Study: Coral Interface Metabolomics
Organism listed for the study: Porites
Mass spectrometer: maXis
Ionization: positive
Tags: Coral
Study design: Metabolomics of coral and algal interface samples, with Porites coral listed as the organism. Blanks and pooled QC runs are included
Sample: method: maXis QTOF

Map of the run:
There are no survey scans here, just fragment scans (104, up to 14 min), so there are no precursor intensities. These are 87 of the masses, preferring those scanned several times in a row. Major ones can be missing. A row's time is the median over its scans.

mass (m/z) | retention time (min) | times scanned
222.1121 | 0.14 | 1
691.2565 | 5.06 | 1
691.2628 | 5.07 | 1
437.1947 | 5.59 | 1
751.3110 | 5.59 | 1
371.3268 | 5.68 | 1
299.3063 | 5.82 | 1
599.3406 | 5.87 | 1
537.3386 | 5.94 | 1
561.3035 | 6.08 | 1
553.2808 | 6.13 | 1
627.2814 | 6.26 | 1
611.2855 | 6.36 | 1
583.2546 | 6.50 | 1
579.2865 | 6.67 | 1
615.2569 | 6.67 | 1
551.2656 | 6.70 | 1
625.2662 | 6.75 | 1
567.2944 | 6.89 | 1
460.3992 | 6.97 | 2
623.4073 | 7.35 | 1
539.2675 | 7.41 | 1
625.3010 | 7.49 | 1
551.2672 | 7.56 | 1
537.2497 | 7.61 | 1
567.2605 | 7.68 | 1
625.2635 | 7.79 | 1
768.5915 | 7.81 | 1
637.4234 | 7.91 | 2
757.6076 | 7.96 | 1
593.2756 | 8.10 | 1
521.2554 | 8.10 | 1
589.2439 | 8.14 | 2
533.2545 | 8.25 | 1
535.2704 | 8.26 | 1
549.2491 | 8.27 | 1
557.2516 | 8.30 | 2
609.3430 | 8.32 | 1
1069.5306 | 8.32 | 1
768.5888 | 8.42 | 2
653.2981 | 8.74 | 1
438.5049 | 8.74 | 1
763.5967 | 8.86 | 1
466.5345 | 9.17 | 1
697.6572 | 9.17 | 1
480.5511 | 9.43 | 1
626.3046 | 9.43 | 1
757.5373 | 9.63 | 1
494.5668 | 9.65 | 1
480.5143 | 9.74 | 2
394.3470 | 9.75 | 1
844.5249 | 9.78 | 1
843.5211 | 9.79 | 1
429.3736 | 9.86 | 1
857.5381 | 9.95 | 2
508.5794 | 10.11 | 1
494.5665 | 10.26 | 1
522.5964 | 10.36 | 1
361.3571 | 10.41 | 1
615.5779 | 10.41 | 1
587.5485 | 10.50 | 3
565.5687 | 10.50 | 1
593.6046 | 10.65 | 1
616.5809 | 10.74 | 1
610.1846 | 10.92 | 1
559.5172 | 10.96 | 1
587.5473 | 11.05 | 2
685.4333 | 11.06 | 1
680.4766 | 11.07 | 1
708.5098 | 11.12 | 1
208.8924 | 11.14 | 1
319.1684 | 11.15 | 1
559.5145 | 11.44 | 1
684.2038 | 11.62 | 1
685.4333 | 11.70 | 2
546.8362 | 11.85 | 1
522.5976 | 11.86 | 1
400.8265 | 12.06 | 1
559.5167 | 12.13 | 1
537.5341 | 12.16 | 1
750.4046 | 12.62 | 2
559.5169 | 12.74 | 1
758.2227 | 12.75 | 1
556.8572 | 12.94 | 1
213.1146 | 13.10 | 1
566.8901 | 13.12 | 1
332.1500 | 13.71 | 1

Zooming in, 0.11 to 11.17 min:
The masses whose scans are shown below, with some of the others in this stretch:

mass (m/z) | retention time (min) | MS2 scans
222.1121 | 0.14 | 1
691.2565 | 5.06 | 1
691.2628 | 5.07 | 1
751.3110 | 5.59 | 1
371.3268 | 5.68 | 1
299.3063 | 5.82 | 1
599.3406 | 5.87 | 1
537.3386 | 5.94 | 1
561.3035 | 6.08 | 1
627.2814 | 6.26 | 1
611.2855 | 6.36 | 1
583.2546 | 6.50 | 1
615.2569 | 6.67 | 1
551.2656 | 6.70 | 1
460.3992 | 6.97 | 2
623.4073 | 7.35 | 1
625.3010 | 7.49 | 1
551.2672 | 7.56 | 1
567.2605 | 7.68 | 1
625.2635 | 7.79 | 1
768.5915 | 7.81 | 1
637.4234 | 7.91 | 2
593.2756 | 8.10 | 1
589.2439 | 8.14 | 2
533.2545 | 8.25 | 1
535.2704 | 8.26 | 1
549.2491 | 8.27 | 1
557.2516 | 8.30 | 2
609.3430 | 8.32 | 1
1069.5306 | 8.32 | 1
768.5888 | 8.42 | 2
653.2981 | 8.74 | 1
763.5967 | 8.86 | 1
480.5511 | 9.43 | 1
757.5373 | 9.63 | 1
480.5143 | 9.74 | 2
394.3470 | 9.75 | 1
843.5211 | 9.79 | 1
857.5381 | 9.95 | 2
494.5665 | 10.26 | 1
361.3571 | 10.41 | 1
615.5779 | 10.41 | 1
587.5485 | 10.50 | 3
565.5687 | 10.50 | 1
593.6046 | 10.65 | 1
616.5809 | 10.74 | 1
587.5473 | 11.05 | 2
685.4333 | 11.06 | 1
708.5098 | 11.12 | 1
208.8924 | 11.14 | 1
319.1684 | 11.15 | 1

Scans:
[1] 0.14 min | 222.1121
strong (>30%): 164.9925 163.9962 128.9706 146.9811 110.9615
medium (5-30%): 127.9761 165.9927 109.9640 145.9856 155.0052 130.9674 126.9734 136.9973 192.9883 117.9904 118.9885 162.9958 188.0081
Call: Best ion formula, uncertain: C12H16NO3+. Some main peaks are unassigned, so the spectrum may be mixed.

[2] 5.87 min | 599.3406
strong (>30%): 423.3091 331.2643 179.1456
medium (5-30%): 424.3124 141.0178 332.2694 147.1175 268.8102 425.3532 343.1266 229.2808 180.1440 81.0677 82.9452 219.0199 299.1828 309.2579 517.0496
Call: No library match. No confident formula. Neutral losses: C6H8O6 to 423.3091. Fragments with one fitting formula: 147.1175 C11H15+.

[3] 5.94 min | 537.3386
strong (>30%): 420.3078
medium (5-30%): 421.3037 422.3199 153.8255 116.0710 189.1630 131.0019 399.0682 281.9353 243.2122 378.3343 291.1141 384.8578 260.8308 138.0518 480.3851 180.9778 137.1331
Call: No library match. No confident formula. Fragments with one fitting formula: 137.1331 C10H17+, 116.0710 C5H10NO2+.

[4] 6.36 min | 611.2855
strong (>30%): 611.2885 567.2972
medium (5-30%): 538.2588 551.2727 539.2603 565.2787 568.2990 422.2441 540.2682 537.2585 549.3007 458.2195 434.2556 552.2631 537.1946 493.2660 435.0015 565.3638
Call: Ion formula C35H39N4O6+; adduct and structure open. Likely class: Tetrapyrroles and derivatives.
Structure candidates for C35H38N4O6 [M+H]+, most likely first:
C=CC1=C(C)C(C=c2[nH]c(=Cc3[nH]c(C=C4NC(=O)C(C)=C4C=C)c(C)c3CCC(=O)OC)c(CCC(=O)OC)c2C)=NC1=O, p=0.19
C=Cc1c(C)c2cc3nc(c(CC(=O)O)c4[nH]c(c(C)c5nc(cc1[nH]2)C(C)=C5CC)c(C)c4C(=O)O)C(CCC(=O)O)C3C, p=0.09
C=CC1=C(C)c2cc3nc(c(CC(=O)O)c4[nH]c(cc5[nH]c(cc1n2)c(C)c5CC)c(C)c4C(=O)O)C(CCC(=O)O)C3CC, p=0.05
CCC1c2cc3[nH]c4c(c3C)C(=O)C(C(=O)O)c4c3nc(cc4[nH]c(cc(n2)C1C)c(C(C)=O)c4C)C(C)C3CCC(=O)OC, p=0.05
C=Cc1c(C)c2cc3nc(c(CC(=O)OC)c4nc(cc5[nH]c(cc1[nH]2)c(C)c5CC)C(C)=C4C(=O)O)C(CCC(=O)O)C3C, p=0.05
something else, p=0.57
Peak formulas, by exact mass:
422.2441 C25H32N3O3+
458.2195 C28H30N2O4+•
538.2588 C34H36NO5+ (loss of CH3N3O)
552.2631 C34H36N2O5+•
565.2787 C34H37N4O4+ (loss of CH2O2)
567.2972 C34H39N4O4+ (loss of CO2)
611.2885 C35H39N4O6+ precursor

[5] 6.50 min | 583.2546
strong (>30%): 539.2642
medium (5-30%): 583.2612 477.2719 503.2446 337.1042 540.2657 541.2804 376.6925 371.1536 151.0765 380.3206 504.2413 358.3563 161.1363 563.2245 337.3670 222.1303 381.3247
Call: Best ion formula, uncertain: C33H35N4O6+.
Peak formulas, by exact mass:
337.1042 C18H15N3O4+•
371.1536 C27H19N2+
539.2642 C32H35N4O4+ (loss of CO2)
583.2612 C33H35N4O6+ precursor

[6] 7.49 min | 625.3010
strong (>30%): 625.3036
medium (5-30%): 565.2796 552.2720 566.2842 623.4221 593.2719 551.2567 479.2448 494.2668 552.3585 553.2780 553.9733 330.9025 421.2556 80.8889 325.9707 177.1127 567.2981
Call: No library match. No confident formula. Neutral losses: C2H4O2 to 565.2796, C6H10O4 to 479.2448.

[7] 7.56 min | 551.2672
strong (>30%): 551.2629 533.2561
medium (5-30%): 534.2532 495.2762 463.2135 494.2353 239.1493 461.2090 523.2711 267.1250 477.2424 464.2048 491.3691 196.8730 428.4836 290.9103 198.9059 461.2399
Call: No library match. No confident formula. Neutral losses: H2O to 533.2561, CO to 523.2711.

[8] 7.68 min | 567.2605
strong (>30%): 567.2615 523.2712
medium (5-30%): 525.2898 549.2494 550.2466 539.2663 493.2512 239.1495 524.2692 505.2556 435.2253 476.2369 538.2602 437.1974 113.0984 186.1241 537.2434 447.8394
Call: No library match. No confident formula. Neutral losses: H2O to 549.2494, CO to 539.2663, CO2 to 523.2712.

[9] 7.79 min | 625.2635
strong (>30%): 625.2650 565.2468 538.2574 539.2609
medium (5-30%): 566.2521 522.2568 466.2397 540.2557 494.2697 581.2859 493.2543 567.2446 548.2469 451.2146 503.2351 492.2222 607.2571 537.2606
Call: Best ion formula, uncertain: C35H37N4O7+. This scan alone may not settle the call.

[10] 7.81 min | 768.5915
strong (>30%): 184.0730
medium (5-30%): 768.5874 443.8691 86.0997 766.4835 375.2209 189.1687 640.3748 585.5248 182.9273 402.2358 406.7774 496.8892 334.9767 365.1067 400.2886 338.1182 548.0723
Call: [M+H]+ of PC O-36:4, C44H82NO7P (rule-based lipid annotation).
Peak formulas, by exact mass:
184.0730 C5H15NO4P+
585.5248 C39H69O3+
768.5874 C44H83NO7P+ precursor

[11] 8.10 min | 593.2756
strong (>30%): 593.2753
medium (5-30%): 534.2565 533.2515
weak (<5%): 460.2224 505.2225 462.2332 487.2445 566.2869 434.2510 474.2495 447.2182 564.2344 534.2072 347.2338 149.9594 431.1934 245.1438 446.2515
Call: Best ion formula, uncertain: C35H37N4O5+. This scan alone may not settle the call.

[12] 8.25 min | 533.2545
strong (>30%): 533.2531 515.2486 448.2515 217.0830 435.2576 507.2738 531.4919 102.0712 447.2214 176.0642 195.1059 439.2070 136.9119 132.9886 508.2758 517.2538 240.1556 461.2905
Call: Best ion formula, uncertain: C33H33N4O3+. This scan alone may not settle the call. Some main peaks are unassigned, so the spectrum may be mixed.

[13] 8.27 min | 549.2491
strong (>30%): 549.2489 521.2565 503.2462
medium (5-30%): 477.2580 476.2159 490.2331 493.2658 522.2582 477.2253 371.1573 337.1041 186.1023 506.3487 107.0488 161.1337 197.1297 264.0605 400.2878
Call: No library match. No confident formula. Neutral losses: CO to 521.2565, CH2O2 to 503.2462.

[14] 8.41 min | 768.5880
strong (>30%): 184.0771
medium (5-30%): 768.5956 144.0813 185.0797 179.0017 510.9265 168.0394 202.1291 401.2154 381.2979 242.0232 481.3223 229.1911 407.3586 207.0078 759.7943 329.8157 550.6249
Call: Best ion formula, uncertain: C44H83NO7P+.

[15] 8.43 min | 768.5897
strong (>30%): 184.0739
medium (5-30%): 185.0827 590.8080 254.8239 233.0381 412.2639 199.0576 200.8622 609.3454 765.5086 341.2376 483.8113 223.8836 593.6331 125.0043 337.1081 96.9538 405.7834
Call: [M+H]+ of PC O-36:4, C44H82NO7P (rule-based lipid annotation).
Peak formulas, by exact mass:
184.0739 C5H15NO4P+
185.0827 C12H11NO+•

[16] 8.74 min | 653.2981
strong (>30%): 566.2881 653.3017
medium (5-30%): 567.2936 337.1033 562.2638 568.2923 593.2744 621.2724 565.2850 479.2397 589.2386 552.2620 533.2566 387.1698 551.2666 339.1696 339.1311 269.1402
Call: Best ion formula, uncertain: C37H41N4O7+. This scan alone may not settle the call.
Structure candidates for C37H40N4O7 [M+H]+, most likely first:
Haplophytine, COc1c(C23CCN(C)C4(CCC(=O)N4c4c(O)cccc42)C3=O)cc2c(c1OC)N(C)C1C=CC34CCCN5CCC21C53OC(=O)C4, p=0.13
C=Cc1c(C)c2cc3nc(c4c5nc(cc6[nH]c(cc1[nH]2)c(C)c6CC)C(C)=C5C(=O)OC4(OC)C(=O)OC)C(CCC(=O)OC)C3C, p=0.04
something else, p=0.83
Peak formulas, by exact mass:
269.1402 C15H17N4O+
337.1033 C15H17N2O7+
339.1696 C20H23N2O3+
387.1698 C24H23N2O3+
479.2397 C27H33N3O5+•
533.2566 C33H33N4O3+
551.2666 C33H35N4O4+
565.2850 C36H39NO5+•
593.2744 C35H37N4O5+ (loss of C2H4O2)
621.2724 C36H37N4O6+ (loss of CH4O)
653.3017 C37H41N4O7+ precursor

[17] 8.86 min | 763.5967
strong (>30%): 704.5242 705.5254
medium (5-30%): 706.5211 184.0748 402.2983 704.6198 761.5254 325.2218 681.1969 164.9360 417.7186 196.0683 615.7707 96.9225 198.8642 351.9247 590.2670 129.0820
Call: Tentatively the lipid PC 33:1 (C41H80NO8P, [M+NH4]+).
Peak formulas, by exact mass:
184.0748 C12H10NO+
704.5242 C38H75NO8P+ (loss of C3H9N)

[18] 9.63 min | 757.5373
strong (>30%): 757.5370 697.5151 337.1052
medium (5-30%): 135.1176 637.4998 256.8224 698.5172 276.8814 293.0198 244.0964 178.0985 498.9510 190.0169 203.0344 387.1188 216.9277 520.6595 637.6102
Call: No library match. No confident formula. Neutral losses: C2H4O2 to 697.5151. Fragments with one fitting formula: 135.1176 C10H15+.

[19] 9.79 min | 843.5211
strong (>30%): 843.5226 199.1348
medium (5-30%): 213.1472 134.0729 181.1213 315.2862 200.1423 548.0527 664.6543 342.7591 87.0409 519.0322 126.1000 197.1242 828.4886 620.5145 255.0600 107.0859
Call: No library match. No confident formula. Fragments with one fitting formula: 107.0859 C8H11+.

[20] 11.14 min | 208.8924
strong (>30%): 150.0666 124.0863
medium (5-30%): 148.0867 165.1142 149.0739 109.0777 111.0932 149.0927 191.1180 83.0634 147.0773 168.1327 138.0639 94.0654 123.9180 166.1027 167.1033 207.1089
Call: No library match. No confident formula.

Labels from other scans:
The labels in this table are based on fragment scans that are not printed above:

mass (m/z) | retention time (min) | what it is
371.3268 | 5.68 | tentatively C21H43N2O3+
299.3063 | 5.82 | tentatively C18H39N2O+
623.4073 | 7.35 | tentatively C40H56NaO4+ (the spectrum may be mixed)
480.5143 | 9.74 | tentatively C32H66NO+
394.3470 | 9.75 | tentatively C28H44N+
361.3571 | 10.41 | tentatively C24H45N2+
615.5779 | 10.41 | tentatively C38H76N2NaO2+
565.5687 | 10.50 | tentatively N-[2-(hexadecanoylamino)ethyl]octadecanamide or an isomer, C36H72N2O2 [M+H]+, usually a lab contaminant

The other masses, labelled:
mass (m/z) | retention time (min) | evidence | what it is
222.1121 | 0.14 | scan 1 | tentatively C12H16NO3+ (the spectrum may be mixed)
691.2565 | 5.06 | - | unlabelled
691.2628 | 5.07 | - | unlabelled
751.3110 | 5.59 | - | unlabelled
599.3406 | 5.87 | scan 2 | unlabelled
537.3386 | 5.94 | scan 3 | unlabelled
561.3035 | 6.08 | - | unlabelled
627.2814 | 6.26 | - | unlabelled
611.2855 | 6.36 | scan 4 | C35H39N4O6+
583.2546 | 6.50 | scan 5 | tentatively C33H35N4O6+
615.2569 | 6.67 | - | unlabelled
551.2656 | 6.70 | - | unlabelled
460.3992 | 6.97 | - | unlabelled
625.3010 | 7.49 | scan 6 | unlabelled
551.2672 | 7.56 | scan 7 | unlabelled
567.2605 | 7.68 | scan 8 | unlabelled
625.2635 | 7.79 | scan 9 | tentatively C35H37N4O7+
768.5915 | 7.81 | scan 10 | PC O-36:4, C44H82NO7P [M+H]+
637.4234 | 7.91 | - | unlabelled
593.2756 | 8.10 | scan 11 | tentatively C35H37N4O5+
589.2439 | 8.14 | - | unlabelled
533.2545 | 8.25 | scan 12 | tentatively C33H33N4O3+ (the spectrum may be mixed)
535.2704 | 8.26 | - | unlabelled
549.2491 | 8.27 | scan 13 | unlabelled
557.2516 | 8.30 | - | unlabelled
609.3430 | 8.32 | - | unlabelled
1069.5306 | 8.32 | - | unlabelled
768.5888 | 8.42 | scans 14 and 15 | PC O-36:4, C44H82NO7P [M+H]+
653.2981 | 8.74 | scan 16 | tentatively C37H41N4O7+
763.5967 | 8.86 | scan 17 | tentatively PC 33:1, C41H80NO8P [M+NH4]+
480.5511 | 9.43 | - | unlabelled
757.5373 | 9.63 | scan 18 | unlabelled
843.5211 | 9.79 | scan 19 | unlabelled
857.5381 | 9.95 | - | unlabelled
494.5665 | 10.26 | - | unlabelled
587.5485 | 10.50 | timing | probably [M+Na]+ of the molecule that gives 565.5687 (tentatively N-[2-(hexadecanoylamino)ethyl]octadecanamide or an isomer), usually a lab contaminant
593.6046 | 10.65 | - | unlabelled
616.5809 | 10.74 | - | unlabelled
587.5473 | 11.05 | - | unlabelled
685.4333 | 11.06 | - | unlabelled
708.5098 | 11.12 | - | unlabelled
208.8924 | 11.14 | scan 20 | unlabelled
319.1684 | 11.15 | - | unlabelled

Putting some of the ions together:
- At 10.50 min, 2 masses probably come from one molecule, tentatively N-[2-(hexadecanoylamino)ethyl]octadecanamide or an isomer (C36H72N2O2), usually a lab contaminant: 565.5687 [M+H]+ and 587.5485 [M+Na]+.